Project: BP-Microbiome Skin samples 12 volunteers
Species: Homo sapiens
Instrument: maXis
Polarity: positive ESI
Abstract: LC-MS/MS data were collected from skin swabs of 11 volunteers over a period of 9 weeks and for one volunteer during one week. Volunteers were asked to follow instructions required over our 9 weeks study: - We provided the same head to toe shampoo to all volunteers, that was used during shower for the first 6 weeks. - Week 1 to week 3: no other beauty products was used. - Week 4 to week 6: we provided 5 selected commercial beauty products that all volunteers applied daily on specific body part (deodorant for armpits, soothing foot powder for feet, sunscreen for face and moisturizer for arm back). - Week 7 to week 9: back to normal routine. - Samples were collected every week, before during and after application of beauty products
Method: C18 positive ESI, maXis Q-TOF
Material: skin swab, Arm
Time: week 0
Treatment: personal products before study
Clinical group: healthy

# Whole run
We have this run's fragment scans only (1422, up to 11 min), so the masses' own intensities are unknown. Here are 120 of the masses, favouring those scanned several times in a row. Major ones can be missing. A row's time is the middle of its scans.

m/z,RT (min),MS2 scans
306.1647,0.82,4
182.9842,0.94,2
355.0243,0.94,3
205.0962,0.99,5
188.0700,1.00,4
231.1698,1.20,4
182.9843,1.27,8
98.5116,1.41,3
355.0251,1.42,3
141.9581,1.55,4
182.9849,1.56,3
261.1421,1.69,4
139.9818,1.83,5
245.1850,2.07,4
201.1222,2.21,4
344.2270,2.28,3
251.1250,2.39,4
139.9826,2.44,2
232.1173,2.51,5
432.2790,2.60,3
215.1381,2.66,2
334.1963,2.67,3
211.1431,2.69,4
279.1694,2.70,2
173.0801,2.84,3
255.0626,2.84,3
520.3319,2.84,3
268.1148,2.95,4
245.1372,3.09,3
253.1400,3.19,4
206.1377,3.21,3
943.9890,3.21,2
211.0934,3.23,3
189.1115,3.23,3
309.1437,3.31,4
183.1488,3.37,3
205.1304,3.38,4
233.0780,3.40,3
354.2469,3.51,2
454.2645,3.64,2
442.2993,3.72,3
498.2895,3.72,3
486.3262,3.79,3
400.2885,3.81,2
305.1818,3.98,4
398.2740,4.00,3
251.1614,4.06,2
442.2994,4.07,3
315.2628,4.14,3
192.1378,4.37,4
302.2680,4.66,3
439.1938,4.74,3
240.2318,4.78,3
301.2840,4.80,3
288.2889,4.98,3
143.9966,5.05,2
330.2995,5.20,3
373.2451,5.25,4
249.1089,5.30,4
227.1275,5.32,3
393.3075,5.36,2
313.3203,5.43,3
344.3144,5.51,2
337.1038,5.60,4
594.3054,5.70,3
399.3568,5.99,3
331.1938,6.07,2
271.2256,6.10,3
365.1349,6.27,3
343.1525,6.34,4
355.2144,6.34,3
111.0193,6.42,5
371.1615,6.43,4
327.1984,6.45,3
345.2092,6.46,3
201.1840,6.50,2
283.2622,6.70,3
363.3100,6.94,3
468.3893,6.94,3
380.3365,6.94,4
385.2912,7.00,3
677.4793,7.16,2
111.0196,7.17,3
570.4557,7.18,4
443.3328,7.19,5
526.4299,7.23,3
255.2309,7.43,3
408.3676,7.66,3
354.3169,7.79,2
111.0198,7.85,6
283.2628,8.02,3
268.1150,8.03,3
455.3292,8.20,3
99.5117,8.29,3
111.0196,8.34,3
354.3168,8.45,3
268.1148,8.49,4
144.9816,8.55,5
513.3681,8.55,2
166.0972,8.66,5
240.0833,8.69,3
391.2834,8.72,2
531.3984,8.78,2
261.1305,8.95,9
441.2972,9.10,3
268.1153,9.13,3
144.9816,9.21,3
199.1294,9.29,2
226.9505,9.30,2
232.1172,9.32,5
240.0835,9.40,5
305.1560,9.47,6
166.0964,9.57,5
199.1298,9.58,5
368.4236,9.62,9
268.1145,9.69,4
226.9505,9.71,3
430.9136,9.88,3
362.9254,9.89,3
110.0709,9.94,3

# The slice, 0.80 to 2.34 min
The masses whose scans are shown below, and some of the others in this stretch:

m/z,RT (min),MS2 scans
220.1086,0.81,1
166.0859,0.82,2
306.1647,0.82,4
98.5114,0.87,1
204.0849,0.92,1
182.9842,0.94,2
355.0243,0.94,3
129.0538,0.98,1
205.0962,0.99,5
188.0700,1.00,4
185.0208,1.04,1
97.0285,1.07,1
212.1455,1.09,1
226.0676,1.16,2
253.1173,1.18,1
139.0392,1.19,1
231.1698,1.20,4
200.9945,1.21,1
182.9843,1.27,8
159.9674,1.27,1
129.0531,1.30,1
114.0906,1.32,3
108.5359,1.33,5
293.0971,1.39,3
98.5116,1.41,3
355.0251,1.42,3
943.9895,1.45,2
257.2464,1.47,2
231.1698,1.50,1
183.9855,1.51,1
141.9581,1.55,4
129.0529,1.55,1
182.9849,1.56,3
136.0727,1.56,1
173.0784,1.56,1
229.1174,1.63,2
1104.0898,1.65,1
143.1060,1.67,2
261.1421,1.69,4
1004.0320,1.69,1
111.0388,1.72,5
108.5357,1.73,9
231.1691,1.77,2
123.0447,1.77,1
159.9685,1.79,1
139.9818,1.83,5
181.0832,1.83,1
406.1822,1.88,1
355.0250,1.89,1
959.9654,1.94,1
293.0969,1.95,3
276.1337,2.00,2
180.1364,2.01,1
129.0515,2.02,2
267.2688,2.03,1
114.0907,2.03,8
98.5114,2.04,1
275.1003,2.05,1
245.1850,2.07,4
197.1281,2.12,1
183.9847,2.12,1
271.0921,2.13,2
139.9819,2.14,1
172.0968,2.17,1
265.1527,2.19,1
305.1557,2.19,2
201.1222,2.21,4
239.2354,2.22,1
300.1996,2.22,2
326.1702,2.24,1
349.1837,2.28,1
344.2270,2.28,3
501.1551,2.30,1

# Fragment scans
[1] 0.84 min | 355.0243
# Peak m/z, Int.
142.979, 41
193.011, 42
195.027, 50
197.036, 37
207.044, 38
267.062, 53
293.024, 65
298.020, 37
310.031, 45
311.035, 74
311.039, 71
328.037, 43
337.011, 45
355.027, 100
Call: Losses from the precursor: CO2 to 311.035. No confident formula. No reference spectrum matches.

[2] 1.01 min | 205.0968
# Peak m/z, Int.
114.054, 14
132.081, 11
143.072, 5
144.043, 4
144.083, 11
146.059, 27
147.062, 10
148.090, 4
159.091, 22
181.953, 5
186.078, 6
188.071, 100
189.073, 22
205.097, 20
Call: Tentative: Tryptophan (C11H12N2O2, [M+H]+), c1cccc2[nH]cc(CC(N)C(=O)O)c12, or a close isomer. The isomer O=C(O)CNCc1c[nH]c2ccccc12 fits about as well. Compound class: Organoheterocyclic compounds > Indoles and derivatives.
Peak formulas, by exact mass:
- 205.097 precursor
- 188.071 C11H10NO2+ loss of NH3
- 159.091 C10H11N2+ loss of CH2O2
- 146.059 C9H8NO+ loss of C2H5NO
- 132.081 C9H10N+ loss of C2H3NO2

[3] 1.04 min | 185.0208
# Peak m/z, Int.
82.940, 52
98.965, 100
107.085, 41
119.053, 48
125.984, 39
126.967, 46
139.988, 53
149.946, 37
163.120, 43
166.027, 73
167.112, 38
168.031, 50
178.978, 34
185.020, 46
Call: Ion formula probably C6H10KO4+. This ion alone may not settle the call. Some main peaks are unassigned, so the spectrum may be mixed.

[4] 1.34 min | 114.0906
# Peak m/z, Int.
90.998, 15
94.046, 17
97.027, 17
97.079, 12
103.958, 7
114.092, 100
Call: Ion formula probably C6H12NO+. This scan alone may not settle the call.

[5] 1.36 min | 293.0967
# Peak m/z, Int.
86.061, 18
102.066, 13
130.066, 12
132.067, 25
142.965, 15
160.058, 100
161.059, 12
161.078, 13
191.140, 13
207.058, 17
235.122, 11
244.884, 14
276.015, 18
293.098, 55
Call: Ion formula C10H17N2O8+; adduct and structure open.

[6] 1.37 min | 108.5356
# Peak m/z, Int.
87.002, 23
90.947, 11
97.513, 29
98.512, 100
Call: Reads as inorganic or metal-containing ion. This scan alone may not settle the call. (p = 0.77)

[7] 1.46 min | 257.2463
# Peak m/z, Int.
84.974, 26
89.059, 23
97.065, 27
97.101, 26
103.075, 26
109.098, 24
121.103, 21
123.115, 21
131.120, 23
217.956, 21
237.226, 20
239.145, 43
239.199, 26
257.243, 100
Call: Small ions: 97.101 C7H13+, 89.059 C4H9O2+. No confident formula. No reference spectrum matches.

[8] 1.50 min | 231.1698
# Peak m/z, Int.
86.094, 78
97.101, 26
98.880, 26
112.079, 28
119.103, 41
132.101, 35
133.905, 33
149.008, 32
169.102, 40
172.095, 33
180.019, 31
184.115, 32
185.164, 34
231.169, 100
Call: Ion formula probably C11H23N2O3+. Some main peaks are unassigned, so the spectrum may be mixed.

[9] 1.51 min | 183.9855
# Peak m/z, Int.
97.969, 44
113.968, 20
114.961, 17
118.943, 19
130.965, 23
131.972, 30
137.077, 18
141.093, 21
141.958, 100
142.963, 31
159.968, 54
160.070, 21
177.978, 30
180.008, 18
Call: Reads as inorganic or metal-containing ion. This scan alone may not settle the call. (p = 0.78)

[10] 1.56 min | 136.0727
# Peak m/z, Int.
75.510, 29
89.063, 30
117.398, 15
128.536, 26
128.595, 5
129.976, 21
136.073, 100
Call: Ion formula C6H11NNaO+; adduct and structure open. This ion alone may not settle the call. Some main peaks are unassigned, so the spectrum may be mixed.

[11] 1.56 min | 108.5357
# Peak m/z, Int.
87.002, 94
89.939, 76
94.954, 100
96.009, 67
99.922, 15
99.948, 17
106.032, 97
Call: Reads as inorganic or metal-containing ion. This scan alone may not settle the call. (p = 0.59)

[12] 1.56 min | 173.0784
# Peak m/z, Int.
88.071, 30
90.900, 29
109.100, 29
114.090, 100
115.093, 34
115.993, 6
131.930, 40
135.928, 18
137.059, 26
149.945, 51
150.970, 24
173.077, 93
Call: Ion formula probably C6H14NaO4+. This ion alone may not settle the call. Some main peaks are unassigned, so the spectrum may be mixed.

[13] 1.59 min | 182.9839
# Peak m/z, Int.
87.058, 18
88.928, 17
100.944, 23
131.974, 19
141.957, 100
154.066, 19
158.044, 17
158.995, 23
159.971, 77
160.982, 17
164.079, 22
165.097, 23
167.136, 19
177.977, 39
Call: Reads as inorganic or metal-containing ion. This scan alone may not settle the call. (p = 0.76)

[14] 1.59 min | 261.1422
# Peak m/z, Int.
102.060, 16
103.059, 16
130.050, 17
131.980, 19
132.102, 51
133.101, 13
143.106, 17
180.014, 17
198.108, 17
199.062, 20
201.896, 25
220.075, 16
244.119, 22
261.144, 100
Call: Ion formula C11H21N2O5+; adduct and structure open. This scan alone may not settle the call.

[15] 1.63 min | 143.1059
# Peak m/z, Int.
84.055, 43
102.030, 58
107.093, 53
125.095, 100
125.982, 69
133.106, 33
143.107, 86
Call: Ion formula probably C8H15O2+.

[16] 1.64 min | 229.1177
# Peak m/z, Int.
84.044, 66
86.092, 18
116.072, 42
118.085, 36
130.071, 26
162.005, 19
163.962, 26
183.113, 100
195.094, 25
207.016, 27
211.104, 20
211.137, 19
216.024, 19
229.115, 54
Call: Losses from the precursor: CH2O2 to 183.113. Ranked ion formulas (unconfirmed): C10H17N2O4+, score 0.51. Top candidate: [M+H]+ of C10H16N2O4. Assuming C10H17N2O4+: peaks explained: 183.113 C9H15N2O2+, 118.085 C5H12NO2+, 116.072 C5H10NO2+, 84.044 C4H6NO+. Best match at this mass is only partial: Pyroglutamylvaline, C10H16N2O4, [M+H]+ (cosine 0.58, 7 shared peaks).

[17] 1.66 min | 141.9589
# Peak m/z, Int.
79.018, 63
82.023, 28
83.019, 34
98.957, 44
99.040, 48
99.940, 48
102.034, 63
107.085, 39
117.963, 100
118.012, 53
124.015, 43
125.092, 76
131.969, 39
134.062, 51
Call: No confident formula. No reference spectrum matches.

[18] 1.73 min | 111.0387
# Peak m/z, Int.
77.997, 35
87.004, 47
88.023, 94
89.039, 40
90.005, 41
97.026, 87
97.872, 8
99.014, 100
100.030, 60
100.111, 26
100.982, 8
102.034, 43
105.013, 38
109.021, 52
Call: No confident formula. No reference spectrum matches.

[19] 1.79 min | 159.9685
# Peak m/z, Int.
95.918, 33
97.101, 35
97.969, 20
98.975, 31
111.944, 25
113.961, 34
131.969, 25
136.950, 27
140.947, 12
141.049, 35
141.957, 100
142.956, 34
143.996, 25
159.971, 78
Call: Ion formula probably C4H2NO4S+. This scan alone may not settle the call.

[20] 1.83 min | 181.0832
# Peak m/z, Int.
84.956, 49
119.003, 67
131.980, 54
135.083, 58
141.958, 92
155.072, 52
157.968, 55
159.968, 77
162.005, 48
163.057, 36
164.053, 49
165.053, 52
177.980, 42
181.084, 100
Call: Ion formula probably C8H14NaO3+. This ion alone may not settle the call. Some main peaks are unassigned, so the spectrum may be mixed.

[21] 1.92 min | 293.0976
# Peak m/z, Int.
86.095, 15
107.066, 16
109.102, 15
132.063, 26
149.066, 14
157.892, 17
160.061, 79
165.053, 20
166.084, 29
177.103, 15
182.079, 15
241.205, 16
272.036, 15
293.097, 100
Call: [M+H]+ of C10H16N2O8; best candidate, uncertain: EDTA, O=C(O)CN(CCN(CC(=O)O)CC(=O)O)CC(=O)O.

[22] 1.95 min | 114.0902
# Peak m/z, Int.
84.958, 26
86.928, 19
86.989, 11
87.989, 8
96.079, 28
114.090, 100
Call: Ion formula probably C6H12NO+. This scan alone may not settle the call.

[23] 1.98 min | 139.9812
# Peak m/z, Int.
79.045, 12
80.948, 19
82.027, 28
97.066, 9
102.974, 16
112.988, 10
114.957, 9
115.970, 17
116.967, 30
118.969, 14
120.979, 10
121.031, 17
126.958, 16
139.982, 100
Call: Reads as inorganic or metal-containing ion. This scan alone may not settle the call. (p = 0.78)

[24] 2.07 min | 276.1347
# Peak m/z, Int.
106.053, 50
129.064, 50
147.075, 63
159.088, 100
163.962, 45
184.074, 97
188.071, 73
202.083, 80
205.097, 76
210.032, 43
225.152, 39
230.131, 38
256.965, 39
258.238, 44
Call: Small ions: 147.075 C5H11N2O3+. No confident formula. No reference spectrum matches.

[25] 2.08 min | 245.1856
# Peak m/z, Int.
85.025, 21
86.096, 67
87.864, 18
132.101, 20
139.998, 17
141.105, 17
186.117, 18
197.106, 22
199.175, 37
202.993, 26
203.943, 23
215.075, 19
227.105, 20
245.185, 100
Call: Ion formula probably C12H25N2O3+. Some main peaks are unassigned, so the spectrum may be mixed.

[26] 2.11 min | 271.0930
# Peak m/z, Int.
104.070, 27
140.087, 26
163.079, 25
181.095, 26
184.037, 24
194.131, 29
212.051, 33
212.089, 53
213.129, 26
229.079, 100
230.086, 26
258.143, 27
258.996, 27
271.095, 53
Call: Ion formula C11H15N2O6+; adduct and structure open. This scan alone may not settle the call. Some main peaks are unassigned, so the spectrum may be mixed.

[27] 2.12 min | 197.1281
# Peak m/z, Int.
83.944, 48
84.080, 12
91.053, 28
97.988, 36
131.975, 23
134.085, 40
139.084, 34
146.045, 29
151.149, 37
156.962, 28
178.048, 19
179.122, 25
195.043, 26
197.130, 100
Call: Ion formula probably C10H17N2O2+.

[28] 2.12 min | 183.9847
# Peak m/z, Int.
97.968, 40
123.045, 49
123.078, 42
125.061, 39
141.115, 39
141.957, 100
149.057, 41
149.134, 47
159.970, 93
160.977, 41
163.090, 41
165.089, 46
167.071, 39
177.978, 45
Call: No confident formula. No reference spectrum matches.

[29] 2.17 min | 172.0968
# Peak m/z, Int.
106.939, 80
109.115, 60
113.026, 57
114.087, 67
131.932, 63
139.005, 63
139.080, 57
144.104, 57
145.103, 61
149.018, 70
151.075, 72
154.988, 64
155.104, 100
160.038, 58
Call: Ion formula C8H14NO3+; adduct and structure open. This ion alone may not settle the call. Some main peaks are unassigned, so the spectrum may be mixed.

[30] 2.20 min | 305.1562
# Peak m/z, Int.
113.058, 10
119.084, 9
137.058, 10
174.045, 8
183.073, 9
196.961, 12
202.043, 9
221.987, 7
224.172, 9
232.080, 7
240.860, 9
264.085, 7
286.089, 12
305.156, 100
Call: Ion formula C12H26NaO7+; adduct and structure open. This ion alone may not settle the call.

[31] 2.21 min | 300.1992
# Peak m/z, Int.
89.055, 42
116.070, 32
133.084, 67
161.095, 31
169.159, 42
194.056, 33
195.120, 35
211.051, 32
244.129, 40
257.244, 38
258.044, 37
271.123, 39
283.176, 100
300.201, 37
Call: Ion formula C12H30NO7+; adduct and structure open. This scan alone may not settle the call. Some main peaks are unassigned, so the spectrum may be mixed.

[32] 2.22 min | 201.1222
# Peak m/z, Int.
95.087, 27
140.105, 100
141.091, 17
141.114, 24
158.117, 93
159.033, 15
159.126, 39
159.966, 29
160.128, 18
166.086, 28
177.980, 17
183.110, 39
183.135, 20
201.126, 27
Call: Ion formula C9H17N2O3+; adduct and structure open. This scan alone may not settle the call.

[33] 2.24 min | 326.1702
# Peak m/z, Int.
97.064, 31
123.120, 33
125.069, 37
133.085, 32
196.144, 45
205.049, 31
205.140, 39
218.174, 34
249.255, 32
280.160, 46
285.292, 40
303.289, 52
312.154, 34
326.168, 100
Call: Ion formula probably C15H24N3O5+. This scan alone may not settle the call. Some main peaks are unassigned, so the spectrum may be mixed.

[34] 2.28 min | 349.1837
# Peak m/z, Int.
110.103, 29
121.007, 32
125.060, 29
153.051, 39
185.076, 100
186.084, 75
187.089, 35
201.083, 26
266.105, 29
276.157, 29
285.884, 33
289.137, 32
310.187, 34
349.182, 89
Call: Ion formula probably C14H30NaO8+. This ion alone may not settle the call. Some main peaks are unassigned, so the spectrum may be mixed.

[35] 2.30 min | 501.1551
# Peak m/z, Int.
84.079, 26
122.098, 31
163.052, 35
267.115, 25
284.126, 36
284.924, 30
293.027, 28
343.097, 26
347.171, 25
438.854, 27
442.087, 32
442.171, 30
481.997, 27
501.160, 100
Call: Ion formula probably C20H30NaO13+. This ion alone may not settle the call. Some main peaks are unassigned, so the spectrum may be mixed.

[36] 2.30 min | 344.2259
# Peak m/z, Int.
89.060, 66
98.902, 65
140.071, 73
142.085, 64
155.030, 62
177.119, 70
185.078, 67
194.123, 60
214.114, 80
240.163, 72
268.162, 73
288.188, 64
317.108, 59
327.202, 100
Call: Ion formula probably C14H34NO8+. This scan alone may not settle the call. Some main peaks are unassigned, so the spectrum may be mixed.

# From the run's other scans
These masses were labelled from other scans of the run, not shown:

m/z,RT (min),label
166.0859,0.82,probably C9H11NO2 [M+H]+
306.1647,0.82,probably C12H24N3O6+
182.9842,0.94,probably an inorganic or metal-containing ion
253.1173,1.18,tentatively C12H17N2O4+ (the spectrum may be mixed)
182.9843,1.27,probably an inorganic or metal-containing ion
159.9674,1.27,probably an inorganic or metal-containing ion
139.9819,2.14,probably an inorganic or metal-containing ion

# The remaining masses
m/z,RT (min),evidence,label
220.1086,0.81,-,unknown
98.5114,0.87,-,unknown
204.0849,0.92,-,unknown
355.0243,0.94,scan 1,unknown
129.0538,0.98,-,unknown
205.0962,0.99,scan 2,"tentatively Tryptophan or an isomer, C11H12N2O2 [M+H]+"
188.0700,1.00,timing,probably [M+H-NH3]+ of the molecule that gives 205.0962 (tentatively Tryptophan or an isomer)
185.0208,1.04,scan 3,tentatively C6H10KO4+ (the spectrum may be mixed)
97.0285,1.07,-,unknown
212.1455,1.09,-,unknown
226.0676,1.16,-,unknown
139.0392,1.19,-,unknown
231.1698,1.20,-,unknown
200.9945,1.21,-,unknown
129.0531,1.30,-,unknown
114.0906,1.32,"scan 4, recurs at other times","tentatively C6H12NO+ (perhaps background, or a peak's tail)"
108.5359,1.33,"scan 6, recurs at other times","probably an inorganic or metal-containing ion (perhaps background, or a peak's tail)"
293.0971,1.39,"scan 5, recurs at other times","probably C10H17N2O8+ (perhaps background, or a peak's tail)"
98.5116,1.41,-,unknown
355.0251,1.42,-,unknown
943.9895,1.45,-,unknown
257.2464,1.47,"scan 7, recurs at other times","unknown (perhaps background, or a peak's tail)"
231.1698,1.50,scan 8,tentatively C11H23N2O3+ (the spectrum may be mixed)
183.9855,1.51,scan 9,probably an inorganic or metal-containing ion
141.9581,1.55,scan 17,unknown
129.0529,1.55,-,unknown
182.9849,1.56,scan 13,probably an inorganic or metal-containing ion
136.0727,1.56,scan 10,probably C6H11NNaO+ (the spectrum may be mixed)
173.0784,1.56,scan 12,tentatively C6H14NaO4+ (the spectrum may be mixed)
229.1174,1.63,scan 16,unknown
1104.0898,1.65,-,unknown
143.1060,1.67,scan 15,tentatively C8H15O2+
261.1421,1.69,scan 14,probably C11H21N2O5+
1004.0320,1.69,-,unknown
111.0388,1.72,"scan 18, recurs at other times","unknown (perhaps background, or a peak's tail)"
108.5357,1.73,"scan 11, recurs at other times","probably an inorganic or metal-containing ion (perhaps background, or a peak's tail)"
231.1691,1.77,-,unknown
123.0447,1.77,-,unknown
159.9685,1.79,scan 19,tentatively C4H2NO4S+
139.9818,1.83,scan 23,probably an inorganic or metal-containing ion
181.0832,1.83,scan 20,tentatively C8H14NaO3+ (the spectrum may be mixed)
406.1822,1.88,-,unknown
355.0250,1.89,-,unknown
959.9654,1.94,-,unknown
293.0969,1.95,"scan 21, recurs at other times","tentatively EDTA, C10H16N2O8 [M+H]+, usually a lab contaminant (perhaps background, or a peak's tail)"
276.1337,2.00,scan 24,unknown
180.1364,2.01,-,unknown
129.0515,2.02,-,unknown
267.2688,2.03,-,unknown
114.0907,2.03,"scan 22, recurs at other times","tentatively C6H12NO+ (perhaps background, or a peak's tail)"
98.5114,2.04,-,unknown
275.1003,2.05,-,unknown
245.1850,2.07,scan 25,tentatively C12H25N2O3+ (the spectrum may be mixed)
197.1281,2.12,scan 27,tentatively C10H17N2O2+
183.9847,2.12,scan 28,unknown
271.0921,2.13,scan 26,probably C11H15N2O6+ (the spectrum may be mixed)
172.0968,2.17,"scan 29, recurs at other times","probably C8H14NO3+ (the spectrum may be mixed) (perhaps background, or a peak's tail)"
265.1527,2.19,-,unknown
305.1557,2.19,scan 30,probably C12H26NaO7+
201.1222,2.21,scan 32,probably C9H17N2O3+
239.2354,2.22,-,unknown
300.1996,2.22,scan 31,probably C12H30NO7+ (the spectrum may be mixed)
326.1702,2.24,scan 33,tentatively C15H24N3O5+ (the spectrum may be mixed)
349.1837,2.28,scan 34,tentatively C14H30NaO8+ (the spectrum may be mixed)
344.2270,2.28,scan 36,tentatively C14H34NO8+ (the spectrum may be mixed)
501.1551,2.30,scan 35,tentatively C20H30NaO13+ (the spectrum may be mixed)

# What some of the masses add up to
- At 0.99 min, 2 masses probably come from one molecule, tentatively Tryptophan or an isomer (C11H12N2O2): 205.0962 [M+H]+ and 188.0700 [M+H-NH3]+.